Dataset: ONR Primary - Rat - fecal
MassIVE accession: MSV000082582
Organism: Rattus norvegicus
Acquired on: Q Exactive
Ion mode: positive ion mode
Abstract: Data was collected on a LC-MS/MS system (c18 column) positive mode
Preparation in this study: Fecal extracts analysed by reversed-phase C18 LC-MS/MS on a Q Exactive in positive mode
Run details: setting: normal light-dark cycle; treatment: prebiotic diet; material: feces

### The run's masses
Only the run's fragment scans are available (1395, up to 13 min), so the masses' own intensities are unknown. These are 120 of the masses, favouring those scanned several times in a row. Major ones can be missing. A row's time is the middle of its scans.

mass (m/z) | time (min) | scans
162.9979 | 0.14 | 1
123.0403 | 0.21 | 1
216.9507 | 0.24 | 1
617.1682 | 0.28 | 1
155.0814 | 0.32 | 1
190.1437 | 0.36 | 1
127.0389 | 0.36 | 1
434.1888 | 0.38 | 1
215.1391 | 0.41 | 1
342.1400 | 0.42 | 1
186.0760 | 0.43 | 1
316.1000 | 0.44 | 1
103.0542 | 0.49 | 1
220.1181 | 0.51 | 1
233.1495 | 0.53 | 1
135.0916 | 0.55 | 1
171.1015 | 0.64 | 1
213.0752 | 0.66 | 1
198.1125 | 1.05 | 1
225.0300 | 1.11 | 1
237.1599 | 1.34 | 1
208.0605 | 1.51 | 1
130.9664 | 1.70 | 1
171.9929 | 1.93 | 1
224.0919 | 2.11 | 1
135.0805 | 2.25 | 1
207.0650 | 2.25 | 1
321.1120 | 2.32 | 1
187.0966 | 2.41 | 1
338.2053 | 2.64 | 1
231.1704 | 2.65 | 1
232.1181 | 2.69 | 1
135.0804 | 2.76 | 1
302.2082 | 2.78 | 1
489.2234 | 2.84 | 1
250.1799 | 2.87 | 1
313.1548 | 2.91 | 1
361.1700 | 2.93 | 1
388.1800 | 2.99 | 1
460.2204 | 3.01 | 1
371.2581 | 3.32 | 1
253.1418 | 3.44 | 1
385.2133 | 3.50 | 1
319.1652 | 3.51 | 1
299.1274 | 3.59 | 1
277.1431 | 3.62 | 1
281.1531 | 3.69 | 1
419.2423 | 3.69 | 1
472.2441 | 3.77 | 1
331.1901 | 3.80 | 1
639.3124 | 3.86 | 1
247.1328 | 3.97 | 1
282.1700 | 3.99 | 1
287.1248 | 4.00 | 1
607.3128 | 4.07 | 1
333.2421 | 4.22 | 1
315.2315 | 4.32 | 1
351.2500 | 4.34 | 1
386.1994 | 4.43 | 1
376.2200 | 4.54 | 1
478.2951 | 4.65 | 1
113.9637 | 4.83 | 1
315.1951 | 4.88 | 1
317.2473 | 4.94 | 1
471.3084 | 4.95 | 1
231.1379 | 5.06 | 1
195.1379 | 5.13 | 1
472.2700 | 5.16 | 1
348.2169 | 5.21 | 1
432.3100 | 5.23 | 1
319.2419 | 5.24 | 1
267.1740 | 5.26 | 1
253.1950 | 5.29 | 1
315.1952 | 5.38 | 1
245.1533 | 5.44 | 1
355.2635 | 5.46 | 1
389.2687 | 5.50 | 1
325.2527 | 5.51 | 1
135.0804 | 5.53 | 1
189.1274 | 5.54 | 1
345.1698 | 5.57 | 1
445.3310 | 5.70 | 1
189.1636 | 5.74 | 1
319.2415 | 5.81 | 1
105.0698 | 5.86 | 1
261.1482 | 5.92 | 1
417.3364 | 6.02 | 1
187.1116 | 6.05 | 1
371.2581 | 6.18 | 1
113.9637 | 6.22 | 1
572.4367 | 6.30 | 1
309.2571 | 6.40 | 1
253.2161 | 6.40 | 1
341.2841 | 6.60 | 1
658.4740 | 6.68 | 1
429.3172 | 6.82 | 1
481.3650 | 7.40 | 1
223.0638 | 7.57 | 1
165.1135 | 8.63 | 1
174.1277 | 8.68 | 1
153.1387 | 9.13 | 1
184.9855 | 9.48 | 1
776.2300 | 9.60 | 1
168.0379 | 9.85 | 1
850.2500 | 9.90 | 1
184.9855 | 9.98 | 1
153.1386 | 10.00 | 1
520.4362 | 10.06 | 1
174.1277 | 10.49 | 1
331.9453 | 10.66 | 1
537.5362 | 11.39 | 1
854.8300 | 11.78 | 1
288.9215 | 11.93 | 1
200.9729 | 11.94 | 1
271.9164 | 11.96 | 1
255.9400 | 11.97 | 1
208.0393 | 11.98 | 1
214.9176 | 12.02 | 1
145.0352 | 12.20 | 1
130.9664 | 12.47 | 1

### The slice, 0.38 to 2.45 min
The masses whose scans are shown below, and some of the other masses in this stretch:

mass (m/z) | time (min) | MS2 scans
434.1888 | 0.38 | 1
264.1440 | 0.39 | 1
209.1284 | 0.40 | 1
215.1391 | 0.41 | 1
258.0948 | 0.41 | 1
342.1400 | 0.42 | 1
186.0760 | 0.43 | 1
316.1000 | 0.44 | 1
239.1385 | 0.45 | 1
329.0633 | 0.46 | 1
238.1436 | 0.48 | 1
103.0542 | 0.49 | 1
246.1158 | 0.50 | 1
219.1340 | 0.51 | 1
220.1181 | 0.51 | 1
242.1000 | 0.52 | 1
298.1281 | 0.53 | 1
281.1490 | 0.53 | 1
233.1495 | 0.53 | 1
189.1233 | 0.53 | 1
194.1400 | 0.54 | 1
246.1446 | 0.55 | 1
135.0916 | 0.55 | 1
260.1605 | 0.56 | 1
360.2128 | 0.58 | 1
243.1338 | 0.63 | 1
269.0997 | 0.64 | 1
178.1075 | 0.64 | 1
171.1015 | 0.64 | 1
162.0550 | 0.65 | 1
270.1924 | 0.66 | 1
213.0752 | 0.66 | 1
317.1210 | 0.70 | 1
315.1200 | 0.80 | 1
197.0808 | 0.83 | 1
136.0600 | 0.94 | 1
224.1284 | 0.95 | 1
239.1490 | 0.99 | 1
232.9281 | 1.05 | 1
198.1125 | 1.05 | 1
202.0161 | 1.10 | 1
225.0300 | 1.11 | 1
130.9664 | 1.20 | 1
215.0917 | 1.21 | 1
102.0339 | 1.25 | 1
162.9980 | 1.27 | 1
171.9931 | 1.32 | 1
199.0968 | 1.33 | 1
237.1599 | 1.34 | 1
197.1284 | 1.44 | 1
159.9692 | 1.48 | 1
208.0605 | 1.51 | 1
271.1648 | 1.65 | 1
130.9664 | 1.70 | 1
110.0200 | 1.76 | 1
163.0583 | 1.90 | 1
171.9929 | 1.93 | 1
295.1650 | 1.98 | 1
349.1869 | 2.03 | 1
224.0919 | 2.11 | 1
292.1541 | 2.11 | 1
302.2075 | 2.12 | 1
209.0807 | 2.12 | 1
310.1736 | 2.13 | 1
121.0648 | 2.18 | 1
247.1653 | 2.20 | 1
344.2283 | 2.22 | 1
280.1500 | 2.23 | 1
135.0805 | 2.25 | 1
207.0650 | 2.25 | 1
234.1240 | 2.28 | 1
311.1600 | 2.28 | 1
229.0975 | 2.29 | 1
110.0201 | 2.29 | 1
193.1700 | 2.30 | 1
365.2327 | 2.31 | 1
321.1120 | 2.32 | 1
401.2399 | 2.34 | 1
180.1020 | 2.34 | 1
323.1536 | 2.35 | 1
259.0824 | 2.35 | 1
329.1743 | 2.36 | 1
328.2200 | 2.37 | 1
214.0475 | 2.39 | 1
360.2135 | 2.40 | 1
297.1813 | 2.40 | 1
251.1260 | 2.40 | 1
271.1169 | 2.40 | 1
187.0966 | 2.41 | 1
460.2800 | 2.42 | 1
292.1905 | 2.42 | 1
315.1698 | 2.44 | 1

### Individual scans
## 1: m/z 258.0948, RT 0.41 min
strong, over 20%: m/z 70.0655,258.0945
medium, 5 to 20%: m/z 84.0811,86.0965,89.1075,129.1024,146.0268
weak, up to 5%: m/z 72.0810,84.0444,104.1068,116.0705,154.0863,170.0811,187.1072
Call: Composition C9H17NNaO6+; not identified further. This ion alone may not settle the call. Estimated probability 0.97.
Peak assignments:
70.0655: C4H8N+ (C5H9NaO6 lost)
72.0810: C4H10N+ (C5H7NaO6 lost)
84.0444: C4H6NO+ (C5H11NaO5 lost)
84.0811: C5H10N+ (C4H7NaO6 lost)
86.0965: C5H12N+ (C4H5NaO6 lost)
104.1068: C5H14NO+ (C4H3NaO5 lost)
116.0705: C5H10NO2+ (C4H7NaO4 lost)
154.0863: C8H12NO2+
170.0811: C8H12NO3+
258.0945: C9H17NNaO6+ precursor

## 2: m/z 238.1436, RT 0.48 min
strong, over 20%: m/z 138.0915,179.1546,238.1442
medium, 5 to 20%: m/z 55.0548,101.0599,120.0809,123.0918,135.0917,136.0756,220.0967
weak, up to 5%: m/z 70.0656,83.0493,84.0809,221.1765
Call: Best ion formula, uncertain: C13H20NO3+. The call may need more than this one scan. Estimated probability 0.77.
Peak assignments:
55.0548: C4H7+ (C9H13NO3 lost)
70.0656: C4H8N+ (C9H12O3 lost)
83.0493: C5H7O+ (C8H13NO2 lost)
84.0809: C5H10N+ (C8H10O3 lost)
101.0599: C5H9O2+ (C8H11NO lost)
120.0809: C8H10N+ (C5H10O3 lost)
136.0756: C8H10NO+ (C5H10O2 lost)
138.0915: C8H12NO+ (C5H8O2 lost)
238.1442: C13H20NO3+ precursor
Chance of each structure for C13H19NO3 [M+H]+:
7-Angelylretronecine, CC=C(C)C(=O)OC1CCN2CC=C(CO)C12 27%
CC=C(C)C(=O)OCC1=CCN2CCC(O)C12 5%
CC=C(C)C(=O)OCC1=CCN2CC(O)CC12 4%
CC=C(C)C(=O)OC1CC2C(CO)=CCN2C1 3%
not listed 61%

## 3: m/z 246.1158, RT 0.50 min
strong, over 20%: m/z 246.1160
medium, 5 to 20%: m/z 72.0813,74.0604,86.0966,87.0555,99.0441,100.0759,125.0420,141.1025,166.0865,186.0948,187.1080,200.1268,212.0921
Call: Losses from the precursor: C2H4O2 to 186.0948. Small ions: 100.0759 C5H10NO+, 99.0441 C5H7O2+, 87.0555 C3H7N2O+, 86.0966 C5H12N+, 74.0604 C3H8NO+, 72.0813 C4H10N+.

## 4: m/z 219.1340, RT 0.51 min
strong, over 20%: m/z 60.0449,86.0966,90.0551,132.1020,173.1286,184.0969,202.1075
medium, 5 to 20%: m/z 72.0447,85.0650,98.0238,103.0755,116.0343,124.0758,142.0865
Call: Likely formula C9H18N2O4 ([M+H]+, ion C9H19N2O4+). Estimated probability 0.96. Likely class: Carboxylic acids and derivatives.
Peak assignments:
60.0449: C2H6NO+ (C7H13NO3 lost)
72.0447: C3H6NO+ (C6H13NO3 lost)
85.0650: C5H9O+ (C4H10N2O3 lost)
86.0966: C5H12N+ (C4H7NO4 lost)
90.0551: C3H8NO2+ (C6H11NO2 lost)
98.0238: C4H4NO2+
103.0755: C5H11O2+ (C4H8N2O2 lost)
116.0343: C4H6NO3+ (C5H13NO lost)
124.0758: C7H10NO+
132.1020: C6H14NO2+ (C3H5NO2 lost)
142.0865: C7H12NO2+ (C2H7NO2 lost)
173.1286: C8H17N2O2+ (CH2O2 lost)
184.0969: C9H14NO3+ (H2O + NH3 lost)
202.1075: C9H16NO4+ (NH3 lost)
Chance of each structure for C9H18N2O4 [M+H]+:
Pantothenamide, CC(C)(CO)C(O)C(=O)NCCC(N)=O 47%
CC(C)(CN)C(O)C(=O)NCCC(=O)O 4%
not listed 49%

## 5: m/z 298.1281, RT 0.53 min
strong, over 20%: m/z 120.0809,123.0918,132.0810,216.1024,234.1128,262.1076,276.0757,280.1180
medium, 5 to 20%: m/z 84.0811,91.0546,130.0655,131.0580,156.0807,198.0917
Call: Likely formula C14H19NO6 ([M+H]+, ion C14H20NO6+). Estimated probability 0.94. Likely class: Carboxylic acids and derivatives.
Peak assignments:
84.0811: C5H10N+
91.0546: C7H7+
120.0809: C8H10N+ (C6H10O6 lost)
130.0655: C9H8N+ (C5H12O6 lost)
132.0810: C9H10N+ (C5H10O6 lost)
156.0807: C11H10N+
198.0917: C13H12NO+
216.1024: C13H14NO2+
234.1128: C13H16NO3+ (CH2O2 + H2O lost)
262.1076: C14H16NO4+ (2 H2O lost)
280.1180: C14H18NO5+ (H2O lost)
Chance of each structure for C14H19NO6 [M+H]+:
O=C(O)C(Cc1ccccc1)NCC1(O)OCC(O)C1O 24%
O=C(O)C(Cc1ccccc1)NCC(=O)C(O)C(O)CO 19%
not listed 57%

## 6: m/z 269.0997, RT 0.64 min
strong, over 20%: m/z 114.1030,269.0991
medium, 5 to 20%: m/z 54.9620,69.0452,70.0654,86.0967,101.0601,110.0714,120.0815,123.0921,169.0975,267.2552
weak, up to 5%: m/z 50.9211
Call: Small ions: 123.0921 C7H11N2+, 120.0815 C8H10N+, 114.1030 C5H12N3+, 110.0714 C5H8N3+, 101.0601 C5H9O2+, 86.0967 C5H12N+, 70.0654 C4H8N+, 69.0452 C3H5N2+. Ranked ion formulas (unconfirmed): C9H13N6O4+ 0.26.

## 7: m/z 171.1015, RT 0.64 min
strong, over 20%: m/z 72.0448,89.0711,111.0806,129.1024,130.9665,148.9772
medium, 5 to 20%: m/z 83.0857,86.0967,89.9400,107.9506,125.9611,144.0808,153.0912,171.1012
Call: Losses from the precursor: H2O to 153.0912, C2H4O2 to 111.0806. Small ions: 129.1024 C6H13N2O+, 111.0806 C7H11O+, 83.0857 C6H11+.

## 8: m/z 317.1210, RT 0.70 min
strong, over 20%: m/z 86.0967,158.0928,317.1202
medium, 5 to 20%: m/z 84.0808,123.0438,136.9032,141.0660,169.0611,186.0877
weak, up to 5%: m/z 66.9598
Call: Small ions: 169.0611 C7H9N2O3+, 158.0928 C6H12N3O2+, 141.0660 C6H9N2O2+, 86.0967 C5H12N+, 84.0808 C5H10N+.

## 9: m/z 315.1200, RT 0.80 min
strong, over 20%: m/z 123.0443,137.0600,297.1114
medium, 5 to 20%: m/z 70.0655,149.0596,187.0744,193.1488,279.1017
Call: Small ions: 123.0443 C7H7O2+, 70.0655 C4H8N+.

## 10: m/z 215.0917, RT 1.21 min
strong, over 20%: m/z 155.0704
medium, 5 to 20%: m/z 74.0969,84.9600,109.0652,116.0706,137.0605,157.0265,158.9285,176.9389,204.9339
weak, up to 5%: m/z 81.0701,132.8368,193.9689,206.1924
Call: Best ion formula, uncertain: C10H15O5+. This ion alone may not settle the call. Estimated probability 0.80.
Peak assignments:
81.0701: C6H9+ (C4H6O5 lost)
109.0652: C7H9O+ (C3H6O4 lost)
137.0605: C8H9O2+ (C2H6O3 lost)
155.0704: C8H11O3+ (C2H4O2 lost)

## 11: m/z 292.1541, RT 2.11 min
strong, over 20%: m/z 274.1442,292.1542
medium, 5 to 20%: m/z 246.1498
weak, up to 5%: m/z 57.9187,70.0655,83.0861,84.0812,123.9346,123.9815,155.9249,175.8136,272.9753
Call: Likely formula C16H21NO4 ([M+H]+, ion C16H22NO4+). Estimated probability 0.80.
Peak assignments:
70.0655: C4H8N+
83.0861: C6H11+
84.0812: C5H10N+
246.1498: C15H20NO2+ (CH2O2 lost)
274.1442: C16H20NO3+ (H2O lost)
292.1542: C16H22NO4+ precursor
Chance of each structure for C16H21NO4 [M+H]+:
O=C1CC2CC3C(=O)C4(O)N5CCCC13C4(C2)C(O)CC5 21%
O=C1C=C2C(O)(CCCN3CCC4=CCC(O)CC423)CO1 4%
not listed 75%

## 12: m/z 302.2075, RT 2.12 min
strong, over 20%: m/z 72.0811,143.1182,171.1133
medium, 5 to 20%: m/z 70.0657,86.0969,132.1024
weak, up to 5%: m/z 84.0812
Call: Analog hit: H-Leu-Ile-OH | CCC(C)C(NC(=O)C(N)CC(C)C)C(=O)O | [M+H]+ | delta +57.0215 | +C2H3NO. So [M+H]+ of C14H27N3O4. Treat the relationship as a lead only.
Peak assignments:
70.0657: C4H8N+
72.0811: C4H10N+
84.0812: C5H10N+
86.0969: C5H12N+
132.1024: C6H14NO2+ (C8H14N2O2 lost)
143.1182: C7H15N2O+ (C7H13NO3 lost)

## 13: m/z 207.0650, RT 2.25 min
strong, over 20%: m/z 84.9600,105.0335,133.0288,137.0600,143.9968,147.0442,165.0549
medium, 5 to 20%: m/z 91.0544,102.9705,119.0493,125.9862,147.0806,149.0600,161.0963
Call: Composition C11H11O4+; not identified further. Estimated probability 0.98.
Peak assignments:
91.0544: C7H7+ (C4H4O4 lost)
105.0335: C7H5O+ (C4H6O3 lost)
119.0493: C8H7O+ (C3H4O3 lost)
133.0288: C8H5O2+ (C3H6O2 lost)
137.0600: C8H9O2+ (C3H2O2 lost)
147.0442: C9H7O2+ (C2H4O2 lost)
149.0600: C9H9O2+ (C2H2O2 lost)
165.0549: C9H9O3+ (C2H2O lost)

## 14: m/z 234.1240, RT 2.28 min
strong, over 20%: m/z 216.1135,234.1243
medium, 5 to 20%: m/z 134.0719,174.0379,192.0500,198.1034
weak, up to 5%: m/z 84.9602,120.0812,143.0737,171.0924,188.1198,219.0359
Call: Best ion formula, uncertain: C12H16N3O2+. Estimated probability 0.62.
Peak assignments:
120.0812: C8H10N+ (C4H6N2O2 lost)
134.0719: C7H8N3+ (C5H8O2 lost)
171.0924: C11H11N2+ (CH5NO2 lost)
198.1034: C12H12N3+ (2 H2O lost)
216.1135: C12H14N3O+ (H2O lost)
234.1243: C12H16N3O2+ precursor

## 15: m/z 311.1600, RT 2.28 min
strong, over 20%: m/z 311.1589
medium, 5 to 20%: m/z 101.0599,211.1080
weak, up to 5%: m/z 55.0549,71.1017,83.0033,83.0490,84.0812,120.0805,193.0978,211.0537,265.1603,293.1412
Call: Likely formula C15H22N2O5 ([M+H]+, ion C15H23N2O5+). A better scan would help confirm this. Estimated probability 0.82.
Peak assignments:
55.0549: C4H7+
83.0490: C5H7O+
84.0812: C5H10N+
101.0599: C5H9O2+
120.0805: C8H10N+ (C7H13NO5 lost)
193.0978: C10H13N2O2+ (C5H10O3 lost)
211.1080: C10H15N2O3+ (C5H8O2 lost)
311.1589: C15H23N2O5+ precursor

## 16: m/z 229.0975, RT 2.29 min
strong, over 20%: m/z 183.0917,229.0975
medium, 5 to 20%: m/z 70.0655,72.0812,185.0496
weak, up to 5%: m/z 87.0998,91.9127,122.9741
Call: Likely formula C13H12N2O2 ([M+H]+, ion C13H13N2O2+). Estimated probability 0.88.
Peak assignments:
70.0655: C4H8N+ (C9H5NO2 lost)
183.0917: C12H11N2+ (CH2O2 lost)
229.0975: C13H13N2O2+ precursor

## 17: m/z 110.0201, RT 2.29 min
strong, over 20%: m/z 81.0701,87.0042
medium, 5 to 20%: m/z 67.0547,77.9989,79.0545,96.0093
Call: Likely inorganic or metal-containing ion. A better scan would help confirm this. Estimated probability 0.90.

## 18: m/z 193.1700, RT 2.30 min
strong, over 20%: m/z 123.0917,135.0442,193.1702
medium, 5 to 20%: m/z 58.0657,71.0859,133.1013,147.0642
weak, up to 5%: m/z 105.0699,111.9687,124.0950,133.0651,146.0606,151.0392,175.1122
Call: Best ion formula, uncertain: C12H21N2+. Estimated probability 0.88.
Peak assignments:
58.0657: C3H8N+ (C9H13N lost)
71.0859: C5H11+ (C7H10N2 lost)
105.0699: C8H9+ (C4H12N2 lost)
123.0917: C7H11N2+ (C5H10 lost)
133.1013: C10H13+ (C2H8N2 lost)
193.1702: C12H21N2+ precursor

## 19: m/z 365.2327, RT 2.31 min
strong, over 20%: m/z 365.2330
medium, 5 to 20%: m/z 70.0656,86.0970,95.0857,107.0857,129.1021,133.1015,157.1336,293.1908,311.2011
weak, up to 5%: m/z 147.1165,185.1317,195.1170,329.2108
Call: Losses from the precursor: 3 H2O to 311.2011. Small ions: 157.1336 C8H17N2O+, 147.1165 C11H15+, 133.1015 C10H13+, 129.1021 C6H13N2O+, 107.0857 C8H11+, 95.0857 C7H11+, 86.0970 C5H12N+, 70.0656 C4H8N+.

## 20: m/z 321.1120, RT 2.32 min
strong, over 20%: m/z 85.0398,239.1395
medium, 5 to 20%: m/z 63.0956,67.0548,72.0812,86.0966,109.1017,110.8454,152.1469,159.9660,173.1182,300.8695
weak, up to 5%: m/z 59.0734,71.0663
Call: Small ions: 109.1017 C8H13+, 86.0966 C5H12N+, 85.0398 C3H5N2O+, 72.0812 C4H10N+, 67.0548 C5H7+. Ranked ion formulas (unconfirmed): C12H21N2O6S+ 0.09.

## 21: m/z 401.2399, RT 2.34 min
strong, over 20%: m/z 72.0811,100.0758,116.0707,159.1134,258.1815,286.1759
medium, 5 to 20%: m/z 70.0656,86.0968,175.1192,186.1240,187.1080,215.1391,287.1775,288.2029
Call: Likely formula C18H32N4O6 ([M+H]+, ion C18H33N4O6+). Estimated probability 0.98.
Peak assignments:
70.0656: C4H8N+
72.0811: C4H10N+
86.0968: C5H12N+
100.0758: C5H10NO+
116.0707: C5H10NO2+
159.1134: C7H15N2O2+
175.1192: C6H15N4O2+
186.1240: C8H16N3O2+
187.1080: C8H15N2O3+
215.1391: C10H19N2O3+ (C8H14N2O3 lost)
258.1815: C12H24N3O3+ (C6H9NO3 lost)
286.1759: C13H24N3O4+ (C5H9NO2 lost)

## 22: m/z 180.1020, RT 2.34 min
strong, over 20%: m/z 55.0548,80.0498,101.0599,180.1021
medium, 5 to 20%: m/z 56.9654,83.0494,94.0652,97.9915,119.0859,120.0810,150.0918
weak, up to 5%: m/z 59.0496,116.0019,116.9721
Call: Composition C10H14NO2+; not identified further. Estimated probability 1.00.
Peak assignments:
55.0548: C4H7+ (C6H7NO2 lost)
59.0496: C3H7O+ (C7H7NO lost)
80.0498: C5H6N+ (C5H8O2 lost)
83.0494: C5H7O+ (C5H7NO lost)
94.0652: C6H8N+ (C4H6O2 lost)
101.0599: C5H9O2+ (C5H5N lost)
119.0859: C9H11+ (CH3NO2 lost)
120.0810: C8H10N+ (C2H4O2 lost)
150.0918: C9H12NO+ (CH2O lost)
180.1021: C10H14NO2+ precursor
Chance of each structure for C10H14NO2 [M]+:
carboxybutylpyridinium, O=C(O)CCCC[n+]1ccccc1 29%
not listed 71%

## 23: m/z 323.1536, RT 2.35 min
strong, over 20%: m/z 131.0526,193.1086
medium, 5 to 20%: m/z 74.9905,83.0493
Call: Ranked ion formulas (unconfirmed): C15H23N4O2S+ 0.59. The first would be C15H22N4O2S as [M+H]+. If C15H23N4O2S+: fragment formulas: 193.1086 C9H13N4O+, 131.0526 C6H11OS+, 83.0493 C5H7O+, 74.9905 C2H3OS+.

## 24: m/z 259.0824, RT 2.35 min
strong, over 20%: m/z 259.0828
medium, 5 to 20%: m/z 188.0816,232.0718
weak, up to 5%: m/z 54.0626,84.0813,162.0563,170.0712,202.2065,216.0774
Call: Likely formula C12H10N4O3 ([M+H]+, ion C12H11N4O3+). Estimated probability 0.97. Likely class: Pteridines and derivatives.
Peak assignments:
170.0712: C10H8N3+ (C2H3NO3 lost)
188.0816: C10H10N3O+ (C2HNO2 lost)
216.0774: C11H10N3O2+ (HNCO lost)
232.0718: C11H10N3O3+ (HCN lost)
259.0828: C12H11N4O3+ precursor
Chance of each structure for C12H10N4O3 [M+H]+:
8-methoxy-7-methyl-1H-benzo[g]pteridine-2,4-dione, COc1cc2nc3[nH]c(=O)[nH]c(=O)c3nc2cc1C 9%
11-hydroxylumichrome, Cc1cc2nc3[nH]c(=O)[nH]c(=O)c3nc2cc1CO 7%
not listed 84%

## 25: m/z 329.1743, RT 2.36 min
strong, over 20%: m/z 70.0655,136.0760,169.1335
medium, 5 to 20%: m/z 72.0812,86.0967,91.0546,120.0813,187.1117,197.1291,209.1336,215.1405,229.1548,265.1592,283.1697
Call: Losses from the precursor: CH2O2 + H2O to 265.1592. Small ions: 169.1335 C9H17N2O+, 136.0760 C8H10NO+, 120.0813 C8H10N+, 91.0546 C7H7+, 86.0967 C5H12N+, 72.0812 C4H10N+, 70.0655 C4H8N+.

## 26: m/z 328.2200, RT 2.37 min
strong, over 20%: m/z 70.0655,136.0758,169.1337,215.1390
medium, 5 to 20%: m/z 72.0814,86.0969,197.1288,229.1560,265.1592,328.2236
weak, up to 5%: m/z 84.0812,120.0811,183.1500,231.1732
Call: Likely formula C16H29N3O4 ([M+H]+, ion C16H30N3O4+). Estimated probability 0.72.
Peak assignments:
70.0655: C4H8N+
72.0814: C4H10N+
84.0812: C5H10N+
86.0969: C5H12N+
120.0811: C8H10N+
136.0758: C8H10NO+ (C8H20N2O3 lost)
169.1337: C9H17N2O+ (C7H13NO3 lost)
183.1500: C10H19N2O+ (C6H11NO3 lost)
197.1288: C10H17N2O2+ (C6H13NO2 lost)
215.1390: C10H19N2O3+ (C6H11NO lost)
328.2236: C16H30N3O4+ precursor
Chance of each structure for C16H29N3O4 [M+H]+:
CCC(C)C(NC(=O)C1CCCN1C(=O)C(N)C(C)C)C(=O)O 5%
Diprotin B, CC(C)CC(NC(=O)C1CCCN1C(=O)C(N)C(C)C)C(=O)O 5%
Ile-Pro-Val, CCC(C)C(N)C(=O)N1CCCC1C(=O)NC(C(=O)O)C(C)C 5%
not listed 85%

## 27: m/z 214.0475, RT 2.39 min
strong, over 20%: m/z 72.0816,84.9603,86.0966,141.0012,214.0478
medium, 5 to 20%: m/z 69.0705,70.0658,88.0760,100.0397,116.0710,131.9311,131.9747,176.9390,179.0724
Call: Best ion formula, uncertain: C10H9NNaO3+. This ion alone may not settle the call. Some main peaks are unassigned, so the spectrum may be mixed.

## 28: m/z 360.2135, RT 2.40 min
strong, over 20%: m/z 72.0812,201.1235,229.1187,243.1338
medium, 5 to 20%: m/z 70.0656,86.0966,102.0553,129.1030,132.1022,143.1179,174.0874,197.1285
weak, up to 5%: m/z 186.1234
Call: Likely formula C16H29N3O6 ([M+H]+, ion C16H30N3O6+). Estimated probability 0.99.
Peak assignments:
70.0656: C4H8N+
72.0812: C4H10N+
86.0966: C5H12N+
102.0553: C4H8NO2+
129.1030: C6H13N2O+
132.1022: C6H14NO2+
143.1179: C7H15N2O+
174.0874: C6H12N3O3+ (C10H18O3 lost)
186.1234: C8H16N3O2+ (C8H14O4 lost)
197.1285: C10H17N2O2+ (C6H13NO4 lost)
201.1235: C9H17N2O3+ (C7H13NO3 lost)
229.1187: C10H17N2O4+ (C6H13NO2 lost)
243.1338: C11H19N2O4+ (C5H11NO2 lost)

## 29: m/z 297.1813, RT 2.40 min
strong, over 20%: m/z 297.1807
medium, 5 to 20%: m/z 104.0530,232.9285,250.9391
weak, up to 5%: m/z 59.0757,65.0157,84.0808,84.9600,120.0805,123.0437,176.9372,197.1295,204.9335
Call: Likely inorganic or metal-containing ion. A better scan would help confirm this. Estimated probability 0.78.

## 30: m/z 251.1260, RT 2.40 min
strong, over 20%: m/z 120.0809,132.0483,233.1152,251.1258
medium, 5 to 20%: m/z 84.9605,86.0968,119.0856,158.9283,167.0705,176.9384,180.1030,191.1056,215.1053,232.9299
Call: Losses from the precursor: H2O to 233.1152, 2 H2O to 215.1053, C2H4O2 to 191.1056. Small ions: 120.0809 C8H10N+, 119.0856 C9H11+, 86.0968 C5H12N+.

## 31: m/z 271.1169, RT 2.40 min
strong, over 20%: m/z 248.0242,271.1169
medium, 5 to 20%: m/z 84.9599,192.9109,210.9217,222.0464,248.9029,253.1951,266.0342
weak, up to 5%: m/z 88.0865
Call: Best ion formula, uncertain: C13H19O6+. A better scan would help confirm this.

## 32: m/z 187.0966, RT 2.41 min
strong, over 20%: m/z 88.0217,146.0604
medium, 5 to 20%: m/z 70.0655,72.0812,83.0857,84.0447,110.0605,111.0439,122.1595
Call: Small ions: 111.0439 C6H7O2+, 110.0605 C6H8NO+, 83.0857 C6H11+, 70.0655 C4H8N+.

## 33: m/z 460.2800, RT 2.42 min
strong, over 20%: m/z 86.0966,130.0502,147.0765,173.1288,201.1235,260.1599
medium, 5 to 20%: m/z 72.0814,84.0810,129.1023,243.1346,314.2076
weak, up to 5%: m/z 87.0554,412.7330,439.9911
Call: Ranked ion formulas (unconfirmed): C25H38N3O5+ 0.62. The first would be C25H37N3O5 as [M+H]+. If C25H38N3O5+: fragment formulas: 314.2076 C15H28N3O4+, 260.1599 C11H22N3O4+, 243.1346 C11H19N2O4+, 201.1235 C9H17N2O3+, 173.1288 C8H17N2O2+, 147.0765 C5H11N2O3+, 130.0502 C5H8NO3+, 129.1023 C6H13N2O+, 87.0554 C3H7N2O+, 86.0966 C5H12N+, 84.0810 C5H10N+, 72.0814 C4H10N+.

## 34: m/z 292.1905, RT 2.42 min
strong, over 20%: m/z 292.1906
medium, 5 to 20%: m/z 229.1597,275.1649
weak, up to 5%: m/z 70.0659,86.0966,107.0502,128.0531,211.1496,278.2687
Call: Composition C17H26NO3+; not identified further. Estimated probability 0.97.
Peak assignments:
70.0659: C4H8N+
86.0966: C5H12N+
107.0502: C7H7O+ (C10H19NO2 lost)
229.1597: C16H21O+ (CH5NO2 lost)
275.1649: C17H23O3+ (NH3 lost)
292.1906: C17H26NO3+ precursor

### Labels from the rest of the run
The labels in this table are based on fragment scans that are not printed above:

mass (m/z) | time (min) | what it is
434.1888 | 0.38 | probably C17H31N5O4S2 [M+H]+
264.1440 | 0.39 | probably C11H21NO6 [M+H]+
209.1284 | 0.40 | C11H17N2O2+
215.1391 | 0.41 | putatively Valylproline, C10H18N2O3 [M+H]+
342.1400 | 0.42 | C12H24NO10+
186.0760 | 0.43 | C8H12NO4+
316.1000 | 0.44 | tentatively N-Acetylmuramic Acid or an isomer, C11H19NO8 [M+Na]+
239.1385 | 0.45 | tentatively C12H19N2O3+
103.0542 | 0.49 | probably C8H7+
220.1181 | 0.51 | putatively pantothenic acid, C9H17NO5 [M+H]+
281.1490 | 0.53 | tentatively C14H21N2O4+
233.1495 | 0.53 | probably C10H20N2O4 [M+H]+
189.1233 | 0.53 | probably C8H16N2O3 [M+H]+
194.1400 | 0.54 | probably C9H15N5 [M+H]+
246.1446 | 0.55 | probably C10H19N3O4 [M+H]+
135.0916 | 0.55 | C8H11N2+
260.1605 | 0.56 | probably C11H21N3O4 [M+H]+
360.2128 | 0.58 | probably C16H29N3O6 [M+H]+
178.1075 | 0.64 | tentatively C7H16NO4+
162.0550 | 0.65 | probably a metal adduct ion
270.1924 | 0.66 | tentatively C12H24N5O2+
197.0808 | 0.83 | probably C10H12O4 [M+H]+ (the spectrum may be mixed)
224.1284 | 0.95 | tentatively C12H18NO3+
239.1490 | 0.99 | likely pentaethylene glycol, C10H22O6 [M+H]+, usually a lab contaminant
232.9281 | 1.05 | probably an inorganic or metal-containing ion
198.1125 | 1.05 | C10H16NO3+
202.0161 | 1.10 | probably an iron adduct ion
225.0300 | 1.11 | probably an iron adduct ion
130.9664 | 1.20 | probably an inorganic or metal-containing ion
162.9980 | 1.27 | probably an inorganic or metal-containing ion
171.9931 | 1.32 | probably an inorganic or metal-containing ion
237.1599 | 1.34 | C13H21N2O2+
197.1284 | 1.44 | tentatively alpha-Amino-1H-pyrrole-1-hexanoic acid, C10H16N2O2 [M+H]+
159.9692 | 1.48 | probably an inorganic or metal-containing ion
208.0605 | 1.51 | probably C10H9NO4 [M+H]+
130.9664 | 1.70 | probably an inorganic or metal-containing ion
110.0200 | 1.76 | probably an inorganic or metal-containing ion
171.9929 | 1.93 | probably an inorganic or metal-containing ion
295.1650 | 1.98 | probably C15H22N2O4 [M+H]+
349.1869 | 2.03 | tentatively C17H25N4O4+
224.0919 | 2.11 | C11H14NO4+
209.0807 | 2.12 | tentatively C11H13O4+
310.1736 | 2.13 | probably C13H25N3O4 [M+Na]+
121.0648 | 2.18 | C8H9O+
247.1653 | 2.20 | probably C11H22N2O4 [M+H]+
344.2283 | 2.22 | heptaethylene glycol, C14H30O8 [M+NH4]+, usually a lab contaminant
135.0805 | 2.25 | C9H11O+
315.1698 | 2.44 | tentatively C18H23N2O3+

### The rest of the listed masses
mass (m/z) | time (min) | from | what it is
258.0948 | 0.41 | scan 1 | probably C9H17NNaO6+
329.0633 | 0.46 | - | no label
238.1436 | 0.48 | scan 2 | tentatively C13H20NO3+
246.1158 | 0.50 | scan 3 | no label
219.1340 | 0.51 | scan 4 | probably C9H18N2O4 [M+H]+
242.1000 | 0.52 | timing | probably [M+Na]+ of the molecule that gives 220.1181 (putatively pantothenic acid)
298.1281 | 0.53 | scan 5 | probably C14H19NO6 [M+H]+
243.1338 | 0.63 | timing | probably [M+H-NH3]+ of the molecule that gives 260.1605 (C11H21N3O4)
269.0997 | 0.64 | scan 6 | no label
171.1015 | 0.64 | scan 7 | no label
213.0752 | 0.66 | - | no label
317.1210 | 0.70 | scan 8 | no label
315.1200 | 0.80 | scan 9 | no label
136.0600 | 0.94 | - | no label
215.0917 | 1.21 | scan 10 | tentatively C10H15O5+
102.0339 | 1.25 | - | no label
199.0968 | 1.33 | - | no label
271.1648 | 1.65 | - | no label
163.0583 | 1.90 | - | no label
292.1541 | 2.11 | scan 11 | probably C16H21NO4 [M+H]+
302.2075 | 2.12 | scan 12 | probably C14H27N3O4 [M+H]+
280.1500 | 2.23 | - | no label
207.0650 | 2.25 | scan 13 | C11H11O4+
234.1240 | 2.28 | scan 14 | tentatively C12H16N3O2+
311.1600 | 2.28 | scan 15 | probably C15H22N2O5 [M+H]+
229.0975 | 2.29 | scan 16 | probably C13H12N2O2 [M+H]+
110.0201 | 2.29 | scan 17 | probably an inorganic or metal-containing ion
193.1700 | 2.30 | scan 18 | tentatively C12H21N2+
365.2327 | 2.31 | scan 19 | no label
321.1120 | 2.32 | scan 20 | no label
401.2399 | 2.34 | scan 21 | probably C18H32N4O6 [M+H]+
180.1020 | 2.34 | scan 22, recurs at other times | C10H14NO2+ (perhaps background, or a peak's tail)
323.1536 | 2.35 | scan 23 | no label
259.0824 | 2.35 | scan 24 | probably C12H10N4O3 [M+H]+
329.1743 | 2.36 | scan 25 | no label
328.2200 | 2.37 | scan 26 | probably C16H29N3O4 [M+H]+
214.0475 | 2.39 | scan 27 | tentatively C10H9NNaO3+ (the spectrum may be mixed)
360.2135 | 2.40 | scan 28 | probably C16H29N3O6 [M+H]+
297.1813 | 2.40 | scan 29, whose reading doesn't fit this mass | no label
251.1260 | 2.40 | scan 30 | no label
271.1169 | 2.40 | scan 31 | tentatively C13H19O6+
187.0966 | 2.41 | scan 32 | no label
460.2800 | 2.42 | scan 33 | no label
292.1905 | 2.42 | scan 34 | C17H26NO3+

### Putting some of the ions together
- At 0.51 min, 2 masses probably come from one molecule, putatively pantothenic acid (C9H17NO5): 220.1181 [M+H]+ and 242.1000 [M+Na]+.
- At 0.56 min, 2 masses probably come from one molecule, C11H21N3O4: 260.1605 [M+H]+ and 243.1338 [M+H-NH3]+.